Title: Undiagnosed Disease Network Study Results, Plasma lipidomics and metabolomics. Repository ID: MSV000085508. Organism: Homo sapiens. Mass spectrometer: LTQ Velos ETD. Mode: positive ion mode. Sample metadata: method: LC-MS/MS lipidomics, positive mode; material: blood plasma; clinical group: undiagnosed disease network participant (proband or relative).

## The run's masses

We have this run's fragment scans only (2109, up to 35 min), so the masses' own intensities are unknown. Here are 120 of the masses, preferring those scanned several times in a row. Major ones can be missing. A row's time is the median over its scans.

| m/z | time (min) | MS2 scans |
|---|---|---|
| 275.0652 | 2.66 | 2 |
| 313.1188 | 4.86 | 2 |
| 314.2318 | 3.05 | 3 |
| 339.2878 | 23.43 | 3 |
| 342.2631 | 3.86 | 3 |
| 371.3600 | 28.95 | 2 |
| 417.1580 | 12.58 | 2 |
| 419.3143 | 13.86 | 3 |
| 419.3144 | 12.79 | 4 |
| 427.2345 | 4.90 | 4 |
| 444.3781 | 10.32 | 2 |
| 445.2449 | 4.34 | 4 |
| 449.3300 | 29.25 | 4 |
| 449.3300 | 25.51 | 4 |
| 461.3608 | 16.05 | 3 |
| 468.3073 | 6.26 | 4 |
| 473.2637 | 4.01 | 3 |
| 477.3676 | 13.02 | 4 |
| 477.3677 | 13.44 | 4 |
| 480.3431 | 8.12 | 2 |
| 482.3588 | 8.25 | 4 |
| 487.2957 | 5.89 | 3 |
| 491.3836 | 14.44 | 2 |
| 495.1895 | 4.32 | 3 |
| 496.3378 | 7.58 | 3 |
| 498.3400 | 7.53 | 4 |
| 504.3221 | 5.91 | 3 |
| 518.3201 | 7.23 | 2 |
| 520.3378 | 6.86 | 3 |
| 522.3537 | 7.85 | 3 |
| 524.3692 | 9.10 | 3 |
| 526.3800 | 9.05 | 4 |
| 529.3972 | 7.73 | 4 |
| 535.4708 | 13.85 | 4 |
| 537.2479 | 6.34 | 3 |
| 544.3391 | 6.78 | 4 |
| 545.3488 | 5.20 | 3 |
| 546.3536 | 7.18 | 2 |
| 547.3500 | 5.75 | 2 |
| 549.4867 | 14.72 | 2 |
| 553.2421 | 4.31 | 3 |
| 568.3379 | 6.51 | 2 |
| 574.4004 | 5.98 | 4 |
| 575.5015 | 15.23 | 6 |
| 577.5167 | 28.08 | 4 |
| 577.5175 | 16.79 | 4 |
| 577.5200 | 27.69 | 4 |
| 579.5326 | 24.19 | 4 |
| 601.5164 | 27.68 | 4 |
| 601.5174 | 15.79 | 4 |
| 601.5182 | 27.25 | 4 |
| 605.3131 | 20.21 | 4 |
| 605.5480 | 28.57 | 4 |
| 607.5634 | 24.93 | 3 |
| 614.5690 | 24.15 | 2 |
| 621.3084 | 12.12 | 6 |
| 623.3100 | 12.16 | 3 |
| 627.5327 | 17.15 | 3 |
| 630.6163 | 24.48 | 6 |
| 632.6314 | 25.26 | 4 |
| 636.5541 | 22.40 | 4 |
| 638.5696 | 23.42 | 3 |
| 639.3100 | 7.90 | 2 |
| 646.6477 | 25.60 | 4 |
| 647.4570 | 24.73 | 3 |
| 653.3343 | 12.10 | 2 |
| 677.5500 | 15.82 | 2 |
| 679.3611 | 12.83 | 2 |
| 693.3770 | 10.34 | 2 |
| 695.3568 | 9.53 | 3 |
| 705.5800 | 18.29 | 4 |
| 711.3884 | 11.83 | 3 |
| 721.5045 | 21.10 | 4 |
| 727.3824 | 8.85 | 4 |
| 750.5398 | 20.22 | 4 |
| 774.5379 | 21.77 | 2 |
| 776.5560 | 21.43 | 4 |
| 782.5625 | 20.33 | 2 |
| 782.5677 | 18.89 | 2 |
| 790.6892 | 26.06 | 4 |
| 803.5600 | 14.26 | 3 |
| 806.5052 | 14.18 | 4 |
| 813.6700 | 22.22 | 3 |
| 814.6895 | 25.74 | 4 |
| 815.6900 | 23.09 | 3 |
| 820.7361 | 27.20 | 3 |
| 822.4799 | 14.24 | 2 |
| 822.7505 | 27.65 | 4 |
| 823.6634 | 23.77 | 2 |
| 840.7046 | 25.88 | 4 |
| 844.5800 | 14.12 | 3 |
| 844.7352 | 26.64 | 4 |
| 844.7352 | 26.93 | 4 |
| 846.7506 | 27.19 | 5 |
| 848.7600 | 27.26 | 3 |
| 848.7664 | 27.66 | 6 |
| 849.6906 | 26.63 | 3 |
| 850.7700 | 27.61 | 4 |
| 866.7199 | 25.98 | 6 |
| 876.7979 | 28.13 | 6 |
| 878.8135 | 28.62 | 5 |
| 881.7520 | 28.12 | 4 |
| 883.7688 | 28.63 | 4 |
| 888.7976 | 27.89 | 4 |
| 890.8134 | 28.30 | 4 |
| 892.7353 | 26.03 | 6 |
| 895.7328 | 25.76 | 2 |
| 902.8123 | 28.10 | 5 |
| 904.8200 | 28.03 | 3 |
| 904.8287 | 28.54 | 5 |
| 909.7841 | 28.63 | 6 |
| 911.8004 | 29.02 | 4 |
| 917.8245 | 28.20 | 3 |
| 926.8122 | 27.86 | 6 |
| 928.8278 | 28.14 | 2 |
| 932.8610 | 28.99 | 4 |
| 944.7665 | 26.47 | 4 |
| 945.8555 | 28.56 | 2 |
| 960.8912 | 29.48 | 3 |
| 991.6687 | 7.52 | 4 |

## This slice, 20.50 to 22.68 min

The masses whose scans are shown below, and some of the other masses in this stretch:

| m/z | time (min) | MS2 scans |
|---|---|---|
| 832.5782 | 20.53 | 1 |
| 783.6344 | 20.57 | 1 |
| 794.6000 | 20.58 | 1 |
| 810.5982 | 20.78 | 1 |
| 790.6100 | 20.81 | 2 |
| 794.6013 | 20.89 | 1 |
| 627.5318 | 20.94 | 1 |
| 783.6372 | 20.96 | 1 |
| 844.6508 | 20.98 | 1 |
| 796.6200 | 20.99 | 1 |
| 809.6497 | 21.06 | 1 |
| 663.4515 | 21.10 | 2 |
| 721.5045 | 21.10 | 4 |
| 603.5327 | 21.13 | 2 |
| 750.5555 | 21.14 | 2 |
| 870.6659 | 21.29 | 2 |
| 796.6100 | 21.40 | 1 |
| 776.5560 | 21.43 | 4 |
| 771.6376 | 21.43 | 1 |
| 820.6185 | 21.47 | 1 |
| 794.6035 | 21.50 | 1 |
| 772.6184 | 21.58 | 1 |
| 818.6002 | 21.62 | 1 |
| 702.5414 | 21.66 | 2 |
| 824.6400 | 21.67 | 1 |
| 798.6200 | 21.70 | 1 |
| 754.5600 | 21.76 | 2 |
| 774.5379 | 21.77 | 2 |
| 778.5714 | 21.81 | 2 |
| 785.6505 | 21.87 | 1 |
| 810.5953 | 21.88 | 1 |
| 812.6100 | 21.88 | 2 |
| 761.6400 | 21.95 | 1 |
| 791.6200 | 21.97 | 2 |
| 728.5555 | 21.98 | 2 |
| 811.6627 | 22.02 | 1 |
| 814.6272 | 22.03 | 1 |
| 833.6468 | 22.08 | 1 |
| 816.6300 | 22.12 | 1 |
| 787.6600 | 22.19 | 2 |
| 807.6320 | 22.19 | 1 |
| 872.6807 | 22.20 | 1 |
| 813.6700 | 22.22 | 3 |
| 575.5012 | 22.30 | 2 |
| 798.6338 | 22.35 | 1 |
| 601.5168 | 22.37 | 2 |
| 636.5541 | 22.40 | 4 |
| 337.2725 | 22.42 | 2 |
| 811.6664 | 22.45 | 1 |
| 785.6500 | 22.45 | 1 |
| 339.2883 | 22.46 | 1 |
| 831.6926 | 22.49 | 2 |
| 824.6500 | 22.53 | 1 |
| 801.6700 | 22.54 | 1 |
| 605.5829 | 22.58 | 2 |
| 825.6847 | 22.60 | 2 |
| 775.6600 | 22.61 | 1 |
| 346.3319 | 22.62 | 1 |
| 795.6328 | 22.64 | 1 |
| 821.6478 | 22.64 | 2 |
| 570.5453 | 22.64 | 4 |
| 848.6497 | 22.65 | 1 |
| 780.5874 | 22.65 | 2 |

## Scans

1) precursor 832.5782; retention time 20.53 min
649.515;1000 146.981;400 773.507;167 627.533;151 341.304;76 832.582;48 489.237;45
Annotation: A weak lead: PC 38:4, C46H84NO8P, [M+Na]+. Estimated probability 0.50.
Peak assignments: 146.981 = C2H5NaO4P+ | 341.304 = C21H41O3+ | 489.237 = C25H39NaO6P+ | 773.507 = C43H75NaO8P+ | 832.582 = C46H84NNaO8P+ (precursor)

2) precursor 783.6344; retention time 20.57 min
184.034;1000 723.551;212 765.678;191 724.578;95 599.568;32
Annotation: Best ion formula, uncertain: C45H88N2O6P+. A better scan would help confirm this. Some main peaks are unassigned, so the spectrum may be mixed.

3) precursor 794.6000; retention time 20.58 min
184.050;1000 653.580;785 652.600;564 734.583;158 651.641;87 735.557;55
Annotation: Best ion formula, uncertain: C46H85NO7P+. Estimated probability 0.64.
Peak assignments: 652.600 = C44H78NO2+ | 734.583 = C44H81NO5P+

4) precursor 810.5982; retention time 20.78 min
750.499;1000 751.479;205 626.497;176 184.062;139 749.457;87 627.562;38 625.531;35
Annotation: The ion is C46H85NO8P+. Some main peaks are unassigned, so the spectrum may be mixed.

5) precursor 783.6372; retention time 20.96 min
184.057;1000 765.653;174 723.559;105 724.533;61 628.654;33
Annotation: Best ion formula, uncertain: C45H88N2O6P+. A better scan would help confirm this. Some main peaks are unassigned, so the spectrum may be mixed.

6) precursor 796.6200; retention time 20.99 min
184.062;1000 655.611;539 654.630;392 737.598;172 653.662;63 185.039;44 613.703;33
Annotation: Best ion formula, uncertain: C46H87NO7P+. A better scan would help confirm this. Some main peaks are unassigned, so the spectrum may be mixed.

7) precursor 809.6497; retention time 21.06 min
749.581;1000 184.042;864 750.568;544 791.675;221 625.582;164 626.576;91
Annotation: Best ion formula, uncertain: C47H90N2O6P+. A better scan would help confirm this.

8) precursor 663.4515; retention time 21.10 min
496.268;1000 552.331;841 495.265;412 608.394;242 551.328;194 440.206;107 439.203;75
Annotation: [M+H]+ of C42H63O4P, probably Tris(2,4-di-tert-butylphenyl)phosphate, CC(C)(C)c1ccc(OP(=O)(Oc2ccc(C(C)(C)C)cc2C(C)(C)C)Oc2ccc(C(C)(C)C)cc2C(C)(C)C)c(C(C)(C)C)c1.

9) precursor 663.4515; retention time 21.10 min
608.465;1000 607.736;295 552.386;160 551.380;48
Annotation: The ion is C42H64O4P+. A better scan would help confirm this. Some main peaks are unassigned, so the spectrum may be mixed.

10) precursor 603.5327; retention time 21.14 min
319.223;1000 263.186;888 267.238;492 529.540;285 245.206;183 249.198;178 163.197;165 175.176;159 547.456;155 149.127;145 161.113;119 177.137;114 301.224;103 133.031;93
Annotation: Best ion formula, uncertain: C39H71O4+.

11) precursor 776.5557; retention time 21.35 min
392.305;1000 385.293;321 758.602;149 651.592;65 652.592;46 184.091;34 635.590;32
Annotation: The ion is C45H79NO7P+. A better scan would help confirm this. Estimated probability 0.92.

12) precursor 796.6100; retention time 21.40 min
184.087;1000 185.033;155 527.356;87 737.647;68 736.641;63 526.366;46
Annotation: Best ion formula, uncertain: C46H85NO7P+. What was isolated is the M+2 isotope of that ion. Estimated probability 0.55.

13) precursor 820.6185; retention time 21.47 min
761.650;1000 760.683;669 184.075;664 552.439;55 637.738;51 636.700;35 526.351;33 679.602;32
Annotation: Best ion formula, uncertain: C48H87NO7P+.

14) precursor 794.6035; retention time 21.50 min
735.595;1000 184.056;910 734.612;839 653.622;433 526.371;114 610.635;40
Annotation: Best ion formula, uncertain: C46H85NO7P+. A better scan would help confirm this.

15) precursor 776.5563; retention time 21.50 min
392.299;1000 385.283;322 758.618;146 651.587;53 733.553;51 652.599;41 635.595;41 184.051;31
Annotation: The ion is C45H79NO7P+.

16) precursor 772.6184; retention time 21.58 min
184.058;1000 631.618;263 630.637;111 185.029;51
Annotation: Best ion formula, uncertain: C44H87NO7P+. A better scan would help confirm this.

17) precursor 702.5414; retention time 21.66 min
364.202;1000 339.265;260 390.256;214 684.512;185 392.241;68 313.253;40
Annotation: The ion is C39H77NO7P+. A better scan would help confirm this. Estimated probability 0.91.
Peak assignments: 339.265 = C17H40O4P+ | 364.202 = C20H31NO3P+

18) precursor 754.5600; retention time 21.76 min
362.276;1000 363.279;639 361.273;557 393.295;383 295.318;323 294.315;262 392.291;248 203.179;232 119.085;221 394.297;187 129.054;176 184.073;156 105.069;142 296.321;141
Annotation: Small ions: 129.054 C6H9O3+, 119.085 C9H11+, 105.069 C8H9+. Formula: undetermined. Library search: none.

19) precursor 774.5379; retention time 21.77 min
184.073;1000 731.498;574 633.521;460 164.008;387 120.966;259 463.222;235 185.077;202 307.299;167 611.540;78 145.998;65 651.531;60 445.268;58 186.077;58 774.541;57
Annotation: Best ion formula, uncertain: C43H78NNaO7P+. A better scan would help confirm this. Estimated probability 0.76.
Peak assignments: 145.998 = C2H6NNaO3P+ | 164.008 = C2H8NNaO4P+ | 307.299 = C21H39O+ | 463.222 = C23H37NaO6P+ | 611.540 = C41H71O3+ | 731.498 = C41H73NaO7P+ | 774.541 = C43H78NNaO7P+ (precursor)

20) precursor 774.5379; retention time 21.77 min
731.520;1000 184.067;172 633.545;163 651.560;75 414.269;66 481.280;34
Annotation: Likely the lipid LPE 38:5 (C43H78NO7P, [M+Na]+). A better scan would help confirm this. Estimated probability 0.72.
Peak assignments: 731.520 = C41H75NNaO6P+•

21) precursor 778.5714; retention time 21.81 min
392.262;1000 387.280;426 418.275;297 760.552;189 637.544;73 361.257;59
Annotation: The ion is C45H81NO7P+. Estimated probability 0.94. Class: Glycerophospholipids. A better scan would help confirm this.
Peak assignments: 418.275 = C28H36NO2+

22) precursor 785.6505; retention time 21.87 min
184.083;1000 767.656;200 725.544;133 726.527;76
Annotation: Ion C45H90N2O6P+, likely [M+H]+ of C45H89N2O6P; structure open. Estimated probability 0.82. Class: Sphingolipids. A better scan would help confirm this.
Peak assignments: 184.083 = C8H12N2O3+•

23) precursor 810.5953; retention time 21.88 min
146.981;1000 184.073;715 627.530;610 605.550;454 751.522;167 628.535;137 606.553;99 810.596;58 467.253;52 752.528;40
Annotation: The ion is C44H86NNaO8P+. A better scan would help confirm this. Estimated probability 0.92.
Peak assignments: 146.981 = C2H5NaO4P+ | 467.253 = C23H41NaO6P+ | 605.550 = C39H73O4+ | 627.530 = C39H72NaO4+ | 751.522 = C41H77NaO8P+ | 810.596 = C44H86NNaO8P+ (precursor)

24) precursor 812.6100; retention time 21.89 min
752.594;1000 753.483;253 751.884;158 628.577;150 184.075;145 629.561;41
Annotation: Best ion formula, uncertain: C44H88NNaO8P+. Estimated probability 0.71. Class: Glycerophospholipids.
Peak assignments: 184.075 = C12H10NO+

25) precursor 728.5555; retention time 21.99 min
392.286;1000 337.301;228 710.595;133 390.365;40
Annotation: Best ion formula, uncertain: C41H79NO7P+.

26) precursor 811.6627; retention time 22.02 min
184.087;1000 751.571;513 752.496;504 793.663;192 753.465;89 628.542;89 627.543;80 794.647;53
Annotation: Best ion formula, uncertain: C47H92N2O6P+. A better scan would help confirm this.

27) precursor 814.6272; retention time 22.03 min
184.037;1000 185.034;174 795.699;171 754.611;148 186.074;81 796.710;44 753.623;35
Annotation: A weak lead: PC 38:2, C46H88NO8P, [M+H]+. A better scan would help confirm this. Estimated probability 0.69.
Peak assignments: 184.037 = C4H11NO5P+ | 754.611 = C44H85NO6P+

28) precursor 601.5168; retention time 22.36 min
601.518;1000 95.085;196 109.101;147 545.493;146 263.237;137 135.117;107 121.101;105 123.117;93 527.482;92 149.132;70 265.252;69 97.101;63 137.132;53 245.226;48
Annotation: Best ion formula, uncertain: C39H69O4+. Estimated probability 0.85.
Peak assignments: 95.085 = C7H11+ | 97.101 = C7H13+ | 109.101 = C8H13+ | 121.101 = C9H13+ | 123.117 = C9H15+ | 135.117 = C10H15+ | 137.132 = C10H17+ | 149.132 = C11H17+ | 245.226 = C18H29+ | 263.237 = C18H31O+ | 265.252 = C18H33O+ | 527.482 = C36H63O2+ | 545.493 = C36H65O3+ | 601.518 = C39H69O4+ (precursor)

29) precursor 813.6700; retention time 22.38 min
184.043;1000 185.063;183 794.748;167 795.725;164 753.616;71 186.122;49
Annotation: A weak lead: SM 42:3;O2, C47H91N2O6P, [M+H]+. What was isolated is the M+2 isotope of that ion. Estimated probability 0.51.

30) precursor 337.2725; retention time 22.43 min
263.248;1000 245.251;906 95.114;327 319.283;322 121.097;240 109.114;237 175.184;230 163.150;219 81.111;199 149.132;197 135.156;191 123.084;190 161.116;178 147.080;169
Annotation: The ion is C21H37O3+. A better scan would help confirm this. Some main peaks are unassigned, so the spectrum may be mixed.

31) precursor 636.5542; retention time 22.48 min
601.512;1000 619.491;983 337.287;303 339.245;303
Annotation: Best ion formula, uncertain: C39H74NO5+.

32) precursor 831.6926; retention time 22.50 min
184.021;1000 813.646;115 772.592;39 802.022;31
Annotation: Best ion formula, uncertain: C47H96N2O7P+. A better scan would help confirm this.

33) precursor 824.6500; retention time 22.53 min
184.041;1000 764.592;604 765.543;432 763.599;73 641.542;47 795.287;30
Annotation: Best ion formula, uncertain: C48H91NO7P+. A better scan would help confirm this. Some main peaks are unassigned, so the spectrum may be mixed.

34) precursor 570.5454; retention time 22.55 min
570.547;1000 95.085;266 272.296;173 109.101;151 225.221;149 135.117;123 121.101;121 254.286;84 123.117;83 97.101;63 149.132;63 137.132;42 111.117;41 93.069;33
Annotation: Small ions: 149.132 C11H17+, 137.132 C10H17+, 135.117 C10H15+, 123.117 C9H15+, 121.101 C9H13+, 111.117 C8H15+, 109.101 C8H13+, 97.101 C7H13+, 95.085 C7H11+, 93.069 C7H9+. Formula: undetermined. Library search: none.

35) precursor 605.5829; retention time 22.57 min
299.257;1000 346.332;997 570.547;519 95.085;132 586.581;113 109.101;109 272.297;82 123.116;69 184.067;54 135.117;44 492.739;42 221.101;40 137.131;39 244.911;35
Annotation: Precursor loses H2O + NH3 to 570.547. Small ions: 123.116 C9H15+, 109.101 C8H13+, 95.085 C7H11+. Formula: undetermined. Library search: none.

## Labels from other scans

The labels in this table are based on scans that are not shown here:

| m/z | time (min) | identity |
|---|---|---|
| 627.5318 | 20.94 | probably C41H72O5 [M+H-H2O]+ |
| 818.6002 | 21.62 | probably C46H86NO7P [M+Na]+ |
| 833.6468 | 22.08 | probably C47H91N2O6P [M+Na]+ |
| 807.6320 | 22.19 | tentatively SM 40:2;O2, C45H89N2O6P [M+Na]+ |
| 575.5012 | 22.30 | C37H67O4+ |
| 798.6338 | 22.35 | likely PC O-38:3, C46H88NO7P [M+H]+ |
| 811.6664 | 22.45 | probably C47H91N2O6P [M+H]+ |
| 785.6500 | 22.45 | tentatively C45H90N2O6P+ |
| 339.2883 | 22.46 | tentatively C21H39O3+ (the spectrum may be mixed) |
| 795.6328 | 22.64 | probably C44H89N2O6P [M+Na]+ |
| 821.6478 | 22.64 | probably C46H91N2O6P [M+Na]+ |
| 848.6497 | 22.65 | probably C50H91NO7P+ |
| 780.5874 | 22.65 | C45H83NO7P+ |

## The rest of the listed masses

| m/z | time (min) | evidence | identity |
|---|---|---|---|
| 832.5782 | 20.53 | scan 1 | tentatively PC 38:4, C46H84NO8P [M+Na]+ |
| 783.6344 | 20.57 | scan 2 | tentatively C45H88N2O6P+ (the spectrum may be mixed) |
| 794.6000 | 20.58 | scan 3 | tentatively C46H85NO7P+ |
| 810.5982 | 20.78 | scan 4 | probably C46H85NO8P+ (the spectrum may be mixed) |
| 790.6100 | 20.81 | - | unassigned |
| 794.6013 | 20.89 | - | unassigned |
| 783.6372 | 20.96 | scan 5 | tentatively C45H88N2O6P+ (the spectrum may be mixed) |
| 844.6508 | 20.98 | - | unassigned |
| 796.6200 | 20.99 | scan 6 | tentatively C46H87NO7P+ (the spectrum may be mixed) |
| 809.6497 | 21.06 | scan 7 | tentatively C47H90N2O6P+ |
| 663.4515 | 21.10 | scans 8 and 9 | likely Tris(2,4-di-tert-butylphenyl)phosphate, C42H63O4P [M+H]+, usually a lab contaminant |
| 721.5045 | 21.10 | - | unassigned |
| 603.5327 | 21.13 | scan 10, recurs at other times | tentatively C39H71O4+ (perhaps background, or a peak's tail) |
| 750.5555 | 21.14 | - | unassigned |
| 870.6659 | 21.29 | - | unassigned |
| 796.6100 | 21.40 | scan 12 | perhaps an isotope peak of C46H85NO7P+ |
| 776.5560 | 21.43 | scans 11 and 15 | probably C45H79NO7P+ |
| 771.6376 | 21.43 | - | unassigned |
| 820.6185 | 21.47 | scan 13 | tentatively C48H87NO7P+ |
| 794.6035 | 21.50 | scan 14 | tentatively C46H85NO7P+ |
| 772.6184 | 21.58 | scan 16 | tentatively C44H87NO7P+ |
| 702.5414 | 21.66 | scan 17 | probably C39H77NO7P+ |
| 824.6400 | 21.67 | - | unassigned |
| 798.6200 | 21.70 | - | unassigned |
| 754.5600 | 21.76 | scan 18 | unassigned |
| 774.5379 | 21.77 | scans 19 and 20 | likely LPE 38:5, C43H78NO7P [M+Na]+ |
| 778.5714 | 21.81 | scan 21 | probably C45H81NO7P+ |
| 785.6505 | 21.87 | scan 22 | probably C45H89N2O6P [M+H]+ |
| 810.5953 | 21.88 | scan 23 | probably C44H86NNaO8P+ |
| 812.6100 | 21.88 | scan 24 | tentatively C44H88NNaO8P+ |
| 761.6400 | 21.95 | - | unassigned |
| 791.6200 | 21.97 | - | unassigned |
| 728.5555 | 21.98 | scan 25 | tentatively C41H79NO7P+ |
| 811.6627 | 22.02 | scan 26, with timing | probably [M+H]+ of the molecule that gives 833.6468 (C47H91N2O6P) |
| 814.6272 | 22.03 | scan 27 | tentatively PC 38:2, C46H88NO8P [M+H]+ |
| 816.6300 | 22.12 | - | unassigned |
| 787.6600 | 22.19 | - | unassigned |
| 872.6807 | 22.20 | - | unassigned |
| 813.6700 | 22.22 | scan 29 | perhaps an isotope peak of C47H92N2O6P+ |
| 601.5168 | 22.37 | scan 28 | tentatively C39H69O4+ |
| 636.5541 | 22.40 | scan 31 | tentatively C39H74NO5+ |
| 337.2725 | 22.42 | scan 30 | probably C21H37O3+ (the spectrum may be mixed) |
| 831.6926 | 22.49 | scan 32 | tentatively C47H96N2O7P+ |
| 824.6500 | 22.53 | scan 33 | tentatively C48H91NO7P+ (the spectrum may be mixed) |
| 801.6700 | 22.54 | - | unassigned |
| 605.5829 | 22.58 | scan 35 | unassigned |
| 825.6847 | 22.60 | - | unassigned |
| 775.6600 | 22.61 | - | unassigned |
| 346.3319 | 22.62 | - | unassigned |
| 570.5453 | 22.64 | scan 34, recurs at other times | unassigned (perhaps background, or a peak's tail) |

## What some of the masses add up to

- At 22.08 min, 2 masses probably come from one molecule, C47H91N2O6P: 833.6468 [M+Na]+ and 811.6627 [M+H]+.